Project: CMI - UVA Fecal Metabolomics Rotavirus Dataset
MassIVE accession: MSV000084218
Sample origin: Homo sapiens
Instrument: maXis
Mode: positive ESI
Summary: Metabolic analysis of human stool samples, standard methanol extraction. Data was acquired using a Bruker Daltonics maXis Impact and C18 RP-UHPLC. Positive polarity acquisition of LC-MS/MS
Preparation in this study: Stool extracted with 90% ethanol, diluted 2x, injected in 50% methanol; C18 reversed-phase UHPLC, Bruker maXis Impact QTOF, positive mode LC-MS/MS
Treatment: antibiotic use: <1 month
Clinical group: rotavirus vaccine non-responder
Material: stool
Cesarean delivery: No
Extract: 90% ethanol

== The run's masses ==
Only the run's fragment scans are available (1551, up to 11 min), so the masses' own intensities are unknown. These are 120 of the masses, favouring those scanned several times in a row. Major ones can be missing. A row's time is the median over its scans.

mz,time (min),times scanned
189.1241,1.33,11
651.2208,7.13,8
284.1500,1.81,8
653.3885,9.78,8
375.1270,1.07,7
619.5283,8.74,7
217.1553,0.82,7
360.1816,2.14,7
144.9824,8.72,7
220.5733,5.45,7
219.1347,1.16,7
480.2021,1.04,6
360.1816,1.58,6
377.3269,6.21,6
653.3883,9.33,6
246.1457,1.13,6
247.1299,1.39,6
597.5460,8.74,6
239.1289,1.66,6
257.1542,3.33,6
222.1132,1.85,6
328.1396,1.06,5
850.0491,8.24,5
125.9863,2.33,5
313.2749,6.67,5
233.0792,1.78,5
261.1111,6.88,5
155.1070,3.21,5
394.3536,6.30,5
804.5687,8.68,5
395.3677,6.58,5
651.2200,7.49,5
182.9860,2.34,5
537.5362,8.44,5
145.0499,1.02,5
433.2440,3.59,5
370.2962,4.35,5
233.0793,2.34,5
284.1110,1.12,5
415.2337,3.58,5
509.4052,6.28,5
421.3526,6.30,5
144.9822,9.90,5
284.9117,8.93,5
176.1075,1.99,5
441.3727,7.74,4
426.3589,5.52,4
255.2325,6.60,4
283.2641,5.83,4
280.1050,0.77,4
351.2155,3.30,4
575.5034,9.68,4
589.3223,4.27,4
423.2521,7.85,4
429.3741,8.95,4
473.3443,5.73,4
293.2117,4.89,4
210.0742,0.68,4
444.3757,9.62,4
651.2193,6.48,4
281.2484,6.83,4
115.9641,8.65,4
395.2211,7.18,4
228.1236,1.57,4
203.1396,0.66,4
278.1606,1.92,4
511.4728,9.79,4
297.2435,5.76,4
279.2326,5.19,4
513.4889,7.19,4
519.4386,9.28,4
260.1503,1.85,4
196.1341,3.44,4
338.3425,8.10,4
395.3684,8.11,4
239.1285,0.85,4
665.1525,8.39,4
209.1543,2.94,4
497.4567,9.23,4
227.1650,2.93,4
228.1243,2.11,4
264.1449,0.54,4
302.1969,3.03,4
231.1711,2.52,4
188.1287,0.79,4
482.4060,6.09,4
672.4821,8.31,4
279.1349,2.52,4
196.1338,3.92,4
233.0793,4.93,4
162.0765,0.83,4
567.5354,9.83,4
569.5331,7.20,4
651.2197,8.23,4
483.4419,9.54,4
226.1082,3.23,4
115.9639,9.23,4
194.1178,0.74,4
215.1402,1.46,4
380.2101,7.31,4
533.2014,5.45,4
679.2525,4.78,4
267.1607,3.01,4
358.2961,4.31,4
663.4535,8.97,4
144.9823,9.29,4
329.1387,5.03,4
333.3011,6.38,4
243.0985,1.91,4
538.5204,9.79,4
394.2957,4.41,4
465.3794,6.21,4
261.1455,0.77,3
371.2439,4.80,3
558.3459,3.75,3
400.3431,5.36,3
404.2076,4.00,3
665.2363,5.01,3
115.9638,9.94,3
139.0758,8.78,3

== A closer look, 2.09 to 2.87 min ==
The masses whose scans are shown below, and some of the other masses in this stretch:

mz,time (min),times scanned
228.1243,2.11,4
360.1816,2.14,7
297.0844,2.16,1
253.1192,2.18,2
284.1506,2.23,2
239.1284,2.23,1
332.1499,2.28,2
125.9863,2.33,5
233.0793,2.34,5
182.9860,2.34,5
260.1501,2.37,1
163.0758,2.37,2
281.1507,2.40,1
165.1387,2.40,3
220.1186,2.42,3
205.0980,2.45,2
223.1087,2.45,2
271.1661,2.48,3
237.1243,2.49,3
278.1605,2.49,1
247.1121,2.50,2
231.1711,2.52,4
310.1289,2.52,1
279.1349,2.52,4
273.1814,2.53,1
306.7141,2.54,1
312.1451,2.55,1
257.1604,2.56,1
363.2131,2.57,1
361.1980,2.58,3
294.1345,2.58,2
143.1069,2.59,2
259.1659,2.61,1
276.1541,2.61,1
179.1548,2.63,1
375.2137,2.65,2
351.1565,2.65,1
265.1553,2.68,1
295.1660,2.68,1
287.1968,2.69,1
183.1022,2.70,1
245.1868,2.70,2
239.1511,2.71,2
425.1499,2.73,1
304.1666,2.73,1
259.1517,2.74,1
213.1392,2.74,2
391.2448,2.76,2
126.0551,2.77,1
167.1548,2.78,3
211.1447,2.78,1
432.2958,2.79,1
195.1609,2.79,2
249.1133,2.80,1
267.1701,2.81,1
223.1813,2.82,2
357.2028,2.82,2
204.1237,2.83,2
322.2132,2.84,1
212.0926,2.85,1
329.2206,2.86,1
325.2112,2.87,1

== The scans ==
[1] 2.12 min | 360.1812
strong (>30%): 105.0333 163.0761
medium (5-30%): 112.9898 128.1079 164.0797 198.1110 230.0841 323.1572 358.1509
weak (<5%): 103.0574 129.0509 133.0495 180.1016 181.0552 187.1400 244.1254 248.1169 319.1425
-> Composition C20H26NO5+; not identified further.
Annotated peaks: 180.1016 C10H14NO2+; 163.0761 C10H11O2+; 133.0495 C5H9O4+; 128.1079 C7H14NO+; 105.0333 C7H5O+

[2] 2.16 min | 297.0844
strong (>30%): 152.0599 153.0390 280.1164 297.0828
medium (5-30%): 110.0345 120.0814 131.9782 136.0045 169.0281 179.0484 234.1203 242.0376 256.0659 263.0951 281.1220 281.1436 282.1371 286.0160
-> Losses from the precursor: H2S to 263.0951. Low-mass fragments fit 120.0814 C8H10N+, 110.0345 C4H4N3O+. Possible markers: 120.0814 (phenylalanine immonium).

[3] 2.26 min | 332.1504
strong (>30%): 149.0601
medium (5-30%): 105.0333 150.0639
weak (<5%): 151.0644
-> Diethylene glycol dibenzoate, O=C(OCCOCCOC(=O)c1ccccc1)c1ccccc1; C18H18O5, [M+NH4]+. No standard was run. Class: Benzene and substituted derivatives.
Annotated peaks: 149.0601 C9H9O2+; 105.0333 C7H5O+ benzoyl
Ranked candidates for C18H18O5 [M+NH4]+: Diethylene glycol dibenzoate, O=C(OCCOCCOC(=O)c1ccccc1)c1ccccc1, p=97%; something else, p=3%

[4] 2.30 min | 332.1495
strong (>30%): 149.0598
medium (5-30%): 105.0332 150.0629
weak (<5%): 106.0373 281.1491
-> Diethylene glycol dibenzoate, O=C(OCCOCCOC(=O)c1ccccc1)c1ccccc1; C18H18O5, [M+NH4]+. No standard was run. Class: Benzene and substituted derivatives.
Annotated peaks: 149.0598 C9H9O2+; 105.0332 C7H5O+ benzoyl
Ranked candidates for C18H18O5 [M+NH4]+: Diethylene glycol dibenzoate, O=C(OCCOCCOC(=O)c1ccccc1)c1ccccc1, p=97%; something else, p=3%

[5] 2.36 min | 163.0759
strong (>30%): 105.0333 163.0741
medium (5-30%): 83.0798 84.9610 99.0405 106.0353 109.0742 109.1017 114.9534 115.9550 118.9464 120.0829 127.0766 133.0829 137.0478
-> Composition C10H11O2+; not identified further. Possibly formed in the source.
Annotated peaks: 163.0741 precursor; 105.0333 C7H5O+ (C3H6O lost)

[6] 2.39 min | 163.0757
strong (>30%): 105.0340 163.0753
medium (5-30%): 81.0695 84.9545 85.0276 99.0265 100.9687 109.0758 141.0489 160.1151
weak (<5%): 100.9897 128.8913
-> Composition C10H11O2+; not identified further. Possibly formed in the source.
Annotated peaks: 163.0753 precursor; 105.0340 C7H5O+ (C3H6O lost); 85.0276 C4H5O2+ (C6H6 lost); 81.0695 C6H9+ (C4H2O2 lost)

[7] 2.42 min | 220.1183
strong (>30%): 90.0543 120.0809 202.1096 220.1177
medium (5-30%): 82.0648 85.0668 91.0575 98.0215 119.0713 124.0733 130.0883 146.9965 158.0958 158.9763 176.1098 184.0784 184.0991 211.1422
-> Composition C9H18NO5+; not identified further.
Annotated peaks: 220.1177 precursor; 120.0809 C8H10N+; 119.0713 C5H11O3+; 90.0543 C3H8NO2+; 82.0648 C5H8N+
Ranked candidates for C9H17NO5 [M+H]+: pantothenic acid, CC(C)(CO)C(O)C(=O)NCCC(=O)O, p=35%; something else, p=65%

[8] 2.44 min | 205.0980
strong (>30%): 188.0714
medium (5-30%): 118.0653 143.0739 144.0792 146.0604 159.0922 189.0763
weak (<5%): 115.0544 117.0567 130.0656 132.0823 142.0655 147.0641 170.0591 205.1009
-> Neutral formula C11H12N2O2 ([M+H]+); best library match Tryptophan, SMILES NC(Cc1c[nH]c2ccccc12)C(=O)O. The isomer O=C(O)CNCc1c[nH]c2ccccc12 fits about as well. Compound class: Indoles and derivatives.
Annotated peaks: 188.0714 C11H10NO2+ (NH3 lost); 170.0591 C11H8NO+ (H2O + NH3 lost); 159.0922 C10H11N2+ (CH2O2 lost); 146.0604 C9H8NO+ (C2H5NO lost); 142.0655 C10H8N+ (CH5NO2 lost); 130.0656 C9H8N+ (C2H5NO2 lost); 118.0653 C8H8N+ (C3H5NO2 lost); 115.0544 C9H7+ (C2H6N2O2 lost)

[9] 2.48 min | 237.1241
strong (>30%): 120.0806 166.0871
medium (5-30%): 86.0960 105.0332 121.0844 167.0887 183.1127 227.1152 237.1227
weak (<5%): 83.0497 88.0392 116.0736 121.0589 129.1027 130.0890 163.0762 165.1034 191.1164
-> Likely formula C12H16N2O3 ([M+H]+, ion C12H17N2O3+). Class: Carboxylic acids and derivatives.
Annotated peaks: 237.1227 precursor; 183.1127 C9H15N2O2+ (C3H2O lost); 166.0871 C9H12NO2+ (C3H5NO lost); 163.0762 C10H11O2+ (C2H6N2O lost); 129.1027 C6H13N2O+; 120.0806 C8H10N+; 105.0332 C7H5O+; 86.0960 C5H12N+; 83.0497 C5H7O+
Ranked candidates for C12H16N2O3 [M+H]+: Ala-phe, CC(N)C(=O)NC(Cc1ccccc1)C(=O)O, p=29%; something else, p=71%

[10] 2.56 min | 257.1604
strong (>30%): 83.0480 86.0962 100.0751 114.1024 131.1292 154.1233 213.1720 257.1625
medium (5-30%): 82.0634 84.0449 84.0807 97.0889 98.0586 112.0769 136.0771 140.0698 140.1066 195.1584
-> Low-mass fragments fit 154.1233 C9H16NO+, 131.1292 C5H15N4+, 114.1024 C5H12N3+, 86.0962 C5H12N+, 84.0807 C5H10N+, 84.0449 C4H6NO+. Possible markers: 86.0962 (leucine or isoleucine immonium), 84.0807 (lysine or pipecolate immonium), 84.0449 (glutamate or glutamine fragment).

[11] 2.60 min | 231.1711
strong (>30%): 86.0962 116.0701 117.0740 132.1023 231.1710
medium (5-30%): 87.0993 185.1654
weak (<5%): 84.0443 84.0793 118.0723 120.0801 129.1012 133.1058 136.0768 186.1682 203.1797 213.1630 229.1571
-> Likely formula C11H22N2O3 ([M+H]+, ion C11H23N2O3+). Class: Carboxylic acids and derivatives.
Annotated peaks: 231.1710 precursor; 185.1654 C10H21N2O+ (CH2O2 lost); 132.1023 C6H14NO2+ (C5H9NO lost); 116.0701 C5H10NO2+; 86.0962 C5H12N+; 84.0443 C4H6NO+
Ranked candidates for C11H22N2O3 [M+H]+: Valylleucine, CC(C)CC(NC(=O)C(N)C(C)C)C(=O)O, p=7%; ValylIsoleucine, CCC(C)C(NC(=O)C(N)C(C)C)C(=O)O, p=7%; Leucylvaline, CC(C)CC(N)C(=O)NC(C(=O)O)C(C)C, p=5%; CCCCNCC(=O)NC(C(=O)O)C(C)C, p=3%; 2-(5-aminopentanoylamino)-4-methylpentanoic acid, CC(C)CC(NC(=O)CCCCN)C(=O)O, p=3%; something else, p=75%

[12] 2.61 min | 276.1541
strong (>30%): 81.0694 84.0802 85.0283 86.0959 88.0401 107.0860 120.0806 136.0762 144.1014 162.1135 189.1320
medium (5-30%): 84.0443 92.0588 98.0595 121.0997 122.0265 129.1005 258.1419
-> Losses from the precursor: H2O to 258.1419. Low-mass fragments fit 120.0806 C8H10N+, 107.0860 C8H11+, 86.0959 C5H12N+, 85.0283 C4H5O2+, 84.0802 C5H10N+, 84.0443 C4H6NO+, 81.0694 C6H9+. Possible markers: 120.0806 (phenylalanine immonium), 86.0959 (leucine or isoleucine immonium), 84.0802 (lysine or pipecolate immonium).

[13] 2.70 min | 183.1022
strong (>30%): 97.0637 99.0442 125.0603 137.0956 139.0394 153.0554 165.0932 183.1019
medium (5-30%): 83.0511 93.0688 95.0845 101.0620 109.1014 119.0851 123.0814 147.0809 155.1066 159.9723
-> Likely formula C10H14O3 ([M+H]+, ion C10H15O3+). This scan alone may not settle the call.
Annotated peaks: 183.1019 precursor; 155.1066 C9H15O2+ (CO lost); 153.0554 C8H9O3+ (C2H6 lost); 147.0809 C10H11O+ (2 H2O lost); 139.0394 C7H7O3+ (C3H8 lost); 137.0956 C9H13O+ (CH2O2 lost); 125.0603 C7H9O2+ (C3H6O lost); 123.0814 C8H11O+ (C2H4O2 lost); 119.0851 C9H11+ (CH2O2 + H2O lost); 109.1014 C8H13+ (C2H2O3 lost); 99.0442 C5H7O2+ (C5H8O lost)

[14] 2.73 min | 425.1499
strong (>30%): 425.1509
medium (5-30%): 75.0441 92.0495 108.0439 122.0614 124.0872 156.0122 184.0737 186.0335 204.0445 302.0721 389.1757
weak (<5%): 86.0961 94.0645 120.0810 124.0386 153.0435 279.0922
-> Losses from the precursor: C6H10O4 to 279.0922. Low-mass fragments fit 124.0872 C6H10N3+, 120.0810 C8H10N+, 94.0645 C6H8N+, 92.0495 C6H6N+, 86.0961 C5H12N+, 75.0441 C3H7O2+. Possible markers: 120.0810 (phenylalanine immonium).

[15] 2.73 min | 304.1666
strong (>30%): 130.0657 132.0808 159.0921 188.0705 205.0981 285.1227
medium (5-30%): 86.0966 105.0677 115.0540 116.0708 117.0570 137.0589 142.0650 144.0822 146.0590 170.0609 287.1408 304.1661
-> [M+H]+ of C16H21N3O3; a weak lead is tryptophylvaline, CC(C)C(NC(=O)C(N)Cc1c[nH]c2ccccc12)C(=O)O or something close to it. Class: Carboxylic acids and derivatives.
Annotated peaks: 304.1661 precursor; 205.0981 C11H13N2O2+ (C5H9NO lost); 188.0705 C11H10NO2+; 170.0609 C11H8NO+; 159.0921 C10H11N2+; 142.0650 C10H8N+; 137.0589 C8H9O2+; 132.0808 C9H10N+; 130.0657 C9H8N+; 117.0570 C8H7N+•; 116.0708 C5H10NO2+; 115.0540 C9H7+; 86.0966 C5H12N+

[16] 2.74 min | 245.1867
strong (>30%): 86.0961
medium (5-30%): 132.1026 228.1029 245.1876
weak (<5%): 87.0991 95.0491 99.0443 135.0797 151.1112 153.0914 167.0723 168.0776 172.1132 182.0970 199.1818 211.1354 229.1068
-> [M+H]+ of C12H24N2O3; a weak lead is Leucylleucine, CC(C)CC(N)C(=O)NC(CC(C)C)C(=O)O or something close to it. Class: Carboxylic acids and derivatives.
Annotated peaks: 245.1876 precursor; 132.1026 C6H14NO2+; 86.0961 C5H12N+

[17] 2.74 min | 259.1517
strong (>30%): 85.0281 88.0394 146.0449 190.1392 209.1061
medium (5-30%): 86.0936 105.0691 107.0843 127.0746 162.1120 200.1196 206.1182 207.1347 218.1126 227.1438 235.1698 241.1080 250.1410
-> Unknown.

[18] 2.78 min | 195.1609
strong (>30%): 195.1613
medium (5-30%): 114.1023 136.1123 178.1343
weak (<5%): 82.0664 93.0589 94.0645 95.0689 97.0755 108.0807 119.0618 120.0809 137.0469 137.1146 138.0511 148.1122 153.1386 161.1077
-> Composition C10H19N4+; not identified further.
Annotated peaks: 195.1613 precursor; 178.1343 C10H16N3+ (NH3 lost); 153.1386 C9H17N2+ (CH2N2 lost); 136.1123 C9H14N+ (CH5N3 lost); 120.0809 C8H10N+ (C2H9N3 lost); 114.1023 C5H12N3+ (C5H7N lost); 108.0807 C7H10N+ (C3H9N3 lost); 97.0755 C5H9N2+ (C5H10N2 lost); 94.0645 C6H8N+

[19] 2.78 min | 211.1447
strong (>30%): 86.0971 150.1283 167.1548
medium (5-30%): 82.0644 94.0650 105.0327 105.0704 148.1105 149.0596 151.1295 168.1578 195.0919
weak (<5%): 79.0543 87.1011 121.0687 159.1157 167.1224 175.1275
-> Likely formula C11H18N2O2 ([M+H]+, ion C11H19N2O2+).
Annotated peaks: 167.1548 C10H19N2+ (CO2 lost); 150.1283 C10H16N+ (CH3NO2 lost); 105.0704 C8H9+; 105.0327 C7H5O+; 94.0650 C6H8N+; 86.0971 C5H12N+; 82.0644 C5H8N+

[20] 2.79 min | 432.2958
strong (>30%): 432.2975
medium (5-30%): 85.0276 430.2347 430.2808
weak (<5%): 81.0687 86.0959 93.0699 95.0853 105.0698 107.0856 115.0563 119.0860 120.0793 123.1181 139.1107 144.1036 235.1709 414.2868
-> Low-mass fragments fit 119.0860 C9H11+, 107.0856 C8H11+, 105.0698 C8H9+, 95.0853 C7H11+, 93.0699 C7H9+, 86.0959 C5H12N+. Possible markers: 86.0959 (leucine or isoleucine immonium).

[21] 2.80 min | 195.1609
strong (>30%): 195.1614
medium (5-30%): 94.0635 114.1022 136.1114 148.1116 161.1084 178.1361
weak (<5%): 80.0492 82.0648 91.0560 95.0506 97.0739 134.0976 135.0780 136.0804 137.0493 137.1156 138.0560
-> Likely formula C10H18N4 ([M+H]+, ion C10H19N4+).

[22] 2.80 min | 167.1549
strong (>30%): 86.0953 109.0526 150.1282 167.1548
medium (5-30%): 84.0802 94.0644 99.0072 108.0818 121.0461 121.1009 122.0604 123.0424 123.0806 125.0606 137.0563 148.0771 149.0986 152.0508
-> Composition C10H19N2+; not identified further.

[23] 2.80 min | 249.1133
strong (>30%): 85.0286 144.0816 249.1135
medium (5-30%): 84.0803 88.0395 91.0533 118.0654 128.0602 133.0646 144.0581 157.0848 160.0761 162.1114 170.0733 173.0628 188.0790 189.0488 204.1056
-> Low-mass fragments fit 88.0395 C3H6NO2+, 85.0286 C4H5O2+, 84.0803 C5H10N+. Possible markers: 84.0803 (lysine or pipecolate immonium).

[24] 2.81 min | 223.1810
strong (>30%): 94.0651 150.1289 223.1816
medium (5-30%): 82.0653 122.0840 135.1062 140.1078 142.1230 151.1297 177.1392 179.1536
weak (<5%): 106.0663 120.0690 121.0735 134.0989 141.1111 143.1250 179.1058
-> Best ion formula, uncertain: C13H23N2O+.
Annotated peaks: 223.1816 precursor; 179.1536 C11H19N2+ (C2H4O lost); 177.1392 C11H17N2+ (C2H6O lost); 142.1230 C8H16NO+ (C5H7N lost); 140.1078 C8H14NO+ (C5H9N lost); 122.0840 C7H10N2+•; 94.0651 C6H8N+; 82.0653 C5H8N+
Ranked candidates for C13H22N2O [M+H]+: N'-Methylammodendrine, CC(=O)N1C=C(C2CCCCN2C)CCC1, p=19%; something else, p=81%

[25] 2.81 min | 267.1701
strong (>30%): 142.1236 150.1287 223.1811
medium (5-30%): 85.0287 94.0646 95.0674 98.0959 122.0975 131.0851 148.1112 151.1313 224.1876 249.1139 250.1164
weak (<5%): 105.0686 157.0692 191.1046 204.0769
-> Low-mass fragments fit 131.0851 C10H11+, 98.0959 C6H12N+, 94.0646 C6H8N+, 85.0287 C4H5O2+.

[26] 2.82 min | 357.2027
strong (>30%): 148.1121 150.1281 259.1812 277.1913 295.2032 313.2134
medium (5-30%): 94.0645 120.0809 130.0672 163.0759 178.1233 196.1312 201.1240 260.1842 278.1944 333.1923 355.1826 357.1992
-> Best ion formula, uncertain: C17H29N2O6+.
Annotated peaks: 357.1992 precursor; 313.2134 C16H29N2O4+ (CO2 lost); 277.1913 C16H25N2O2+ (CH4O4 lost); 259.1812 C16H23N2O+; 201.1240 C9H17N2O3+; 178.1233 C11H16NO+; 163.0759 C10H11O2+; 150.1281 C10H16N+; 148.1121 C10H14N+; 120.0809 C8H10N+; 94.0645 C6H8N+

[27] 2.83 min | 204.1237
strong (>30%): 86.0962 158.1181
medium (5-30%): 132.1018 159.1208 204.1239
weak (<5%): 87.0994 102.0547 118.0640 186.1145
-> Composition C9H18NO4+; not identified further. Class: Carboxylic acids and derivatives.
Annotated peaks: 204.1239 precursor; 158.1181 C8H16NO2+ (CH2O2 lost); 132.1018 C6H14NO2+ (C3H4O2 lost); 86.0962 C5H12N+

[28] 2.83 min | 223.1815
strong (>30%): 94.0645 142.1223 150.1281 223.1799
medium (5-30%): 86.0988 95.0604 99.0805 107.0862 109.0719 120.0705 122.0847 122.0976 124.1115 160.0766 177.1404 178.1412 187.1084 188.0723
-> Candidate ion formulas, none certain: C13H23N2O+ 0.63. Top candidate: [M+H]+ of C13H22N2O. If C13H23N2O+: fragments: 150.1281 C10H16N+, 142.1223 C8H16NO+, 124.1115 C8H14N+, 107.0862 C8H11+, 99.0805 C6H11O+, 95.0604 C5H7N2+, 94.0645 C6H8N+.

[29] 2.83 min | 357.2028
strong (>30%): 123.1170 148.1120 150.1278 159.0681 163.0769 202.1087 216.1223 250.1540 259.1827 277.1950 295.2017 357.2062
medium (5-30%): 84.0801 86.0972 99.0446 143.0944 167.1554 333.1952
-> Low-mass fragments fit 150.1278 C10H16N+, 148.1120 C10H14N+, 123.1170 C9H15+, 99.0446 C5H7O2+.

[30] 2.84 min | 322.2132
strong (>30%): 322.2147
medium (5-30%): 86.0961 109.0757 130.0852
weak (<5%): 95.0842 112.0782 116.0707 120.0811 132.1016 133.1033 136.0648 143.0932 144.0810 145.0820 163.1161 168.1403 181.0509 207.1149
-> Low-mass fragments fit 144.0810 C10H10N+, 120.0811 C8H10N+, 116.0707 C5H10NO2+, 109.0757 C6H9N2+, 86.0961 C5H12N+. Possible markers: 86.0961 (leucine or isoleucine immonium).

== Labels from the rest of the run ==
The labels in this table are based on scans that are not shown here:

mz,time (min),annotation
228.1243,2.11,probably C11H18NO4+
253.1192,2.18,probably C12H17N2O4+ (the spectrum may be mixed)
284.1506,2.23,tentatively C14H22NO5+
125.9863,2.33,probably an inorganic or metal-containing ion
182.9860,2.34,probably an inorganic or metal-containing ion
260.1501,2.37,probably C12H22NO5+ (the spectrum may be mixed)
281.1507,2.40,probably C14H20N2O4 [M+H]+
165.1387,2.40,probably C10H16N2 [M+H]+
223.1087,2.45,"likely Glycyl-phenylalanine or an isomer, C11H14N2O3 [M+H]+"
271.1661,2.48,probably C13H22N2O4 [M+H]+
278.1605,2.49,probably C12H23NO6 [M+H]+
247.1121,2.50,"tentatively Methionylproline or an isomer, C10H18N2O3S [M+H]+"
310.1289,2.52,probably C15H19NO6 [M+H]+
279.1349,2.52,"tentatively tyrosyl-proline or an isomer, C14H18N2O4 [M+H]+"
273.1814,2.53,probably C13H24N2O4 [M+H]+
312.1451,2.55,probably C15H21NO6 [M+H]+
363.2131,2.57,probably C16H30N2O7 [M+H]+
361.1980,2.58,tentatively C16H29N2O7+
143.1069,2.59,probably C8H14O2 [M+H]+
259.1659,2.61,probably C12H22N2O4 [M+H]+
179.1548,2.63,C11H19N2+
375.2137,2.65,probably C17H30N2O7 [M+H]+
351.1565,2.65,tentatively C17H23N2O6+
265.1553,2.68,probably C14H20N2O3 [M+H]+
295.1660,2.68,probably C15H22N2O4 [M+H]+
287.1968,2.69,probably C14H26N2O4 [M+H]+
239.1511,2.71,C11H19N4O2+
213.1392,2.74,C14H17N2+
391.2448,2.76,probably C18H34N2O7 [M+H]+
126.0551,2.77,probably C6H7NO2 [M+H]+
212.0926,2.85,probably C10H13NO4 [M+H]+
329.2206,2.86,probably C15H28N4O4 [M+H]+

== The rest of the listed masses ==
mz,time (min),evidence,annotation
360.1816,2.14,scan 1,C20H26NO5+
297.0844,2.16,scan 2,unassigned
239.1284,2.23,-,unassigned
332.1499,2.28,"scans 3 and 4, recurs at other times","Diethylene glycol dibenzoate, C18H18O5 [M+NH4]+, usually a lab contaminant (perhaps background, or a peak's tail)"
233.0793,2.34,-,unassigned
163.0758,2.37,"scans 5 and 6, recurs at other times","C10H11O2+ (perhaps background, or a peak's tail)"
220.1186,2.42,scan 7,C9H18NO5+
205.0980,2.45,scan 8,"putatively Tryptophan or an isomer, C11H12N2O2 [M+H]+"
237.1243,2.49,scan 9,probably C12H16N2O3 [M+H]+
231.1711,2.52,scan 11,probably C11H22N2O3 [M+H]+
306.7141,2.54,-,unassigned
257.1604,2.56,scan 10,unassigned
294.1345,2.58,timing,probably [M+H-H2O]+ of the molecule that gives 312.1451 (C15H21NO6)
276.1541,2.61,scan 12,unassigned
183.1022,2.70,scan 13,probably C10H14O3 [M+H]+
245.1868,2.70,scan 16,"tentatively Leucylleucine or an isomer, C12H24N2O3 [M+H]+"
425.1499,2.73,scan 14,unassigned
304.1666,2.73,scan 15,"tentatively tryptophylvaline or an isomer, C16H21N3O3 [M+H]+"
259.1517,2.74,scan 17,unassigned
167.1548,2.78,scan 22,probably C10H19N2+
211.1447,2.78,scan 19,probably C11H18N2O2 [M+H]+
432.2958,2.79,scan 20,unassigned
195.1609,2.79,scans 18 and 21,probably C10H18N4 [M+H]+
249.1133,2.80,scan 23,unassigned
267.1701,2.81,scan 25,unassigned
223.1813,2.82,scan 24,tentatively C13H23N2O+
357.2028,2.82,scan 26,tentatively C17H29N2O6+
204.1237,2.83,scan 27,C9H18NO4+
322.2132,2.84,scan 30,unassigned
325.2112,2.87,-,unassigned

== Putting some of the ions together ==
- At 2.55 min, 2 masses probably come from one molecule, C15H21NO6: 312.1451 [M+H]+ and 294.1345 [M+H-H2O]+.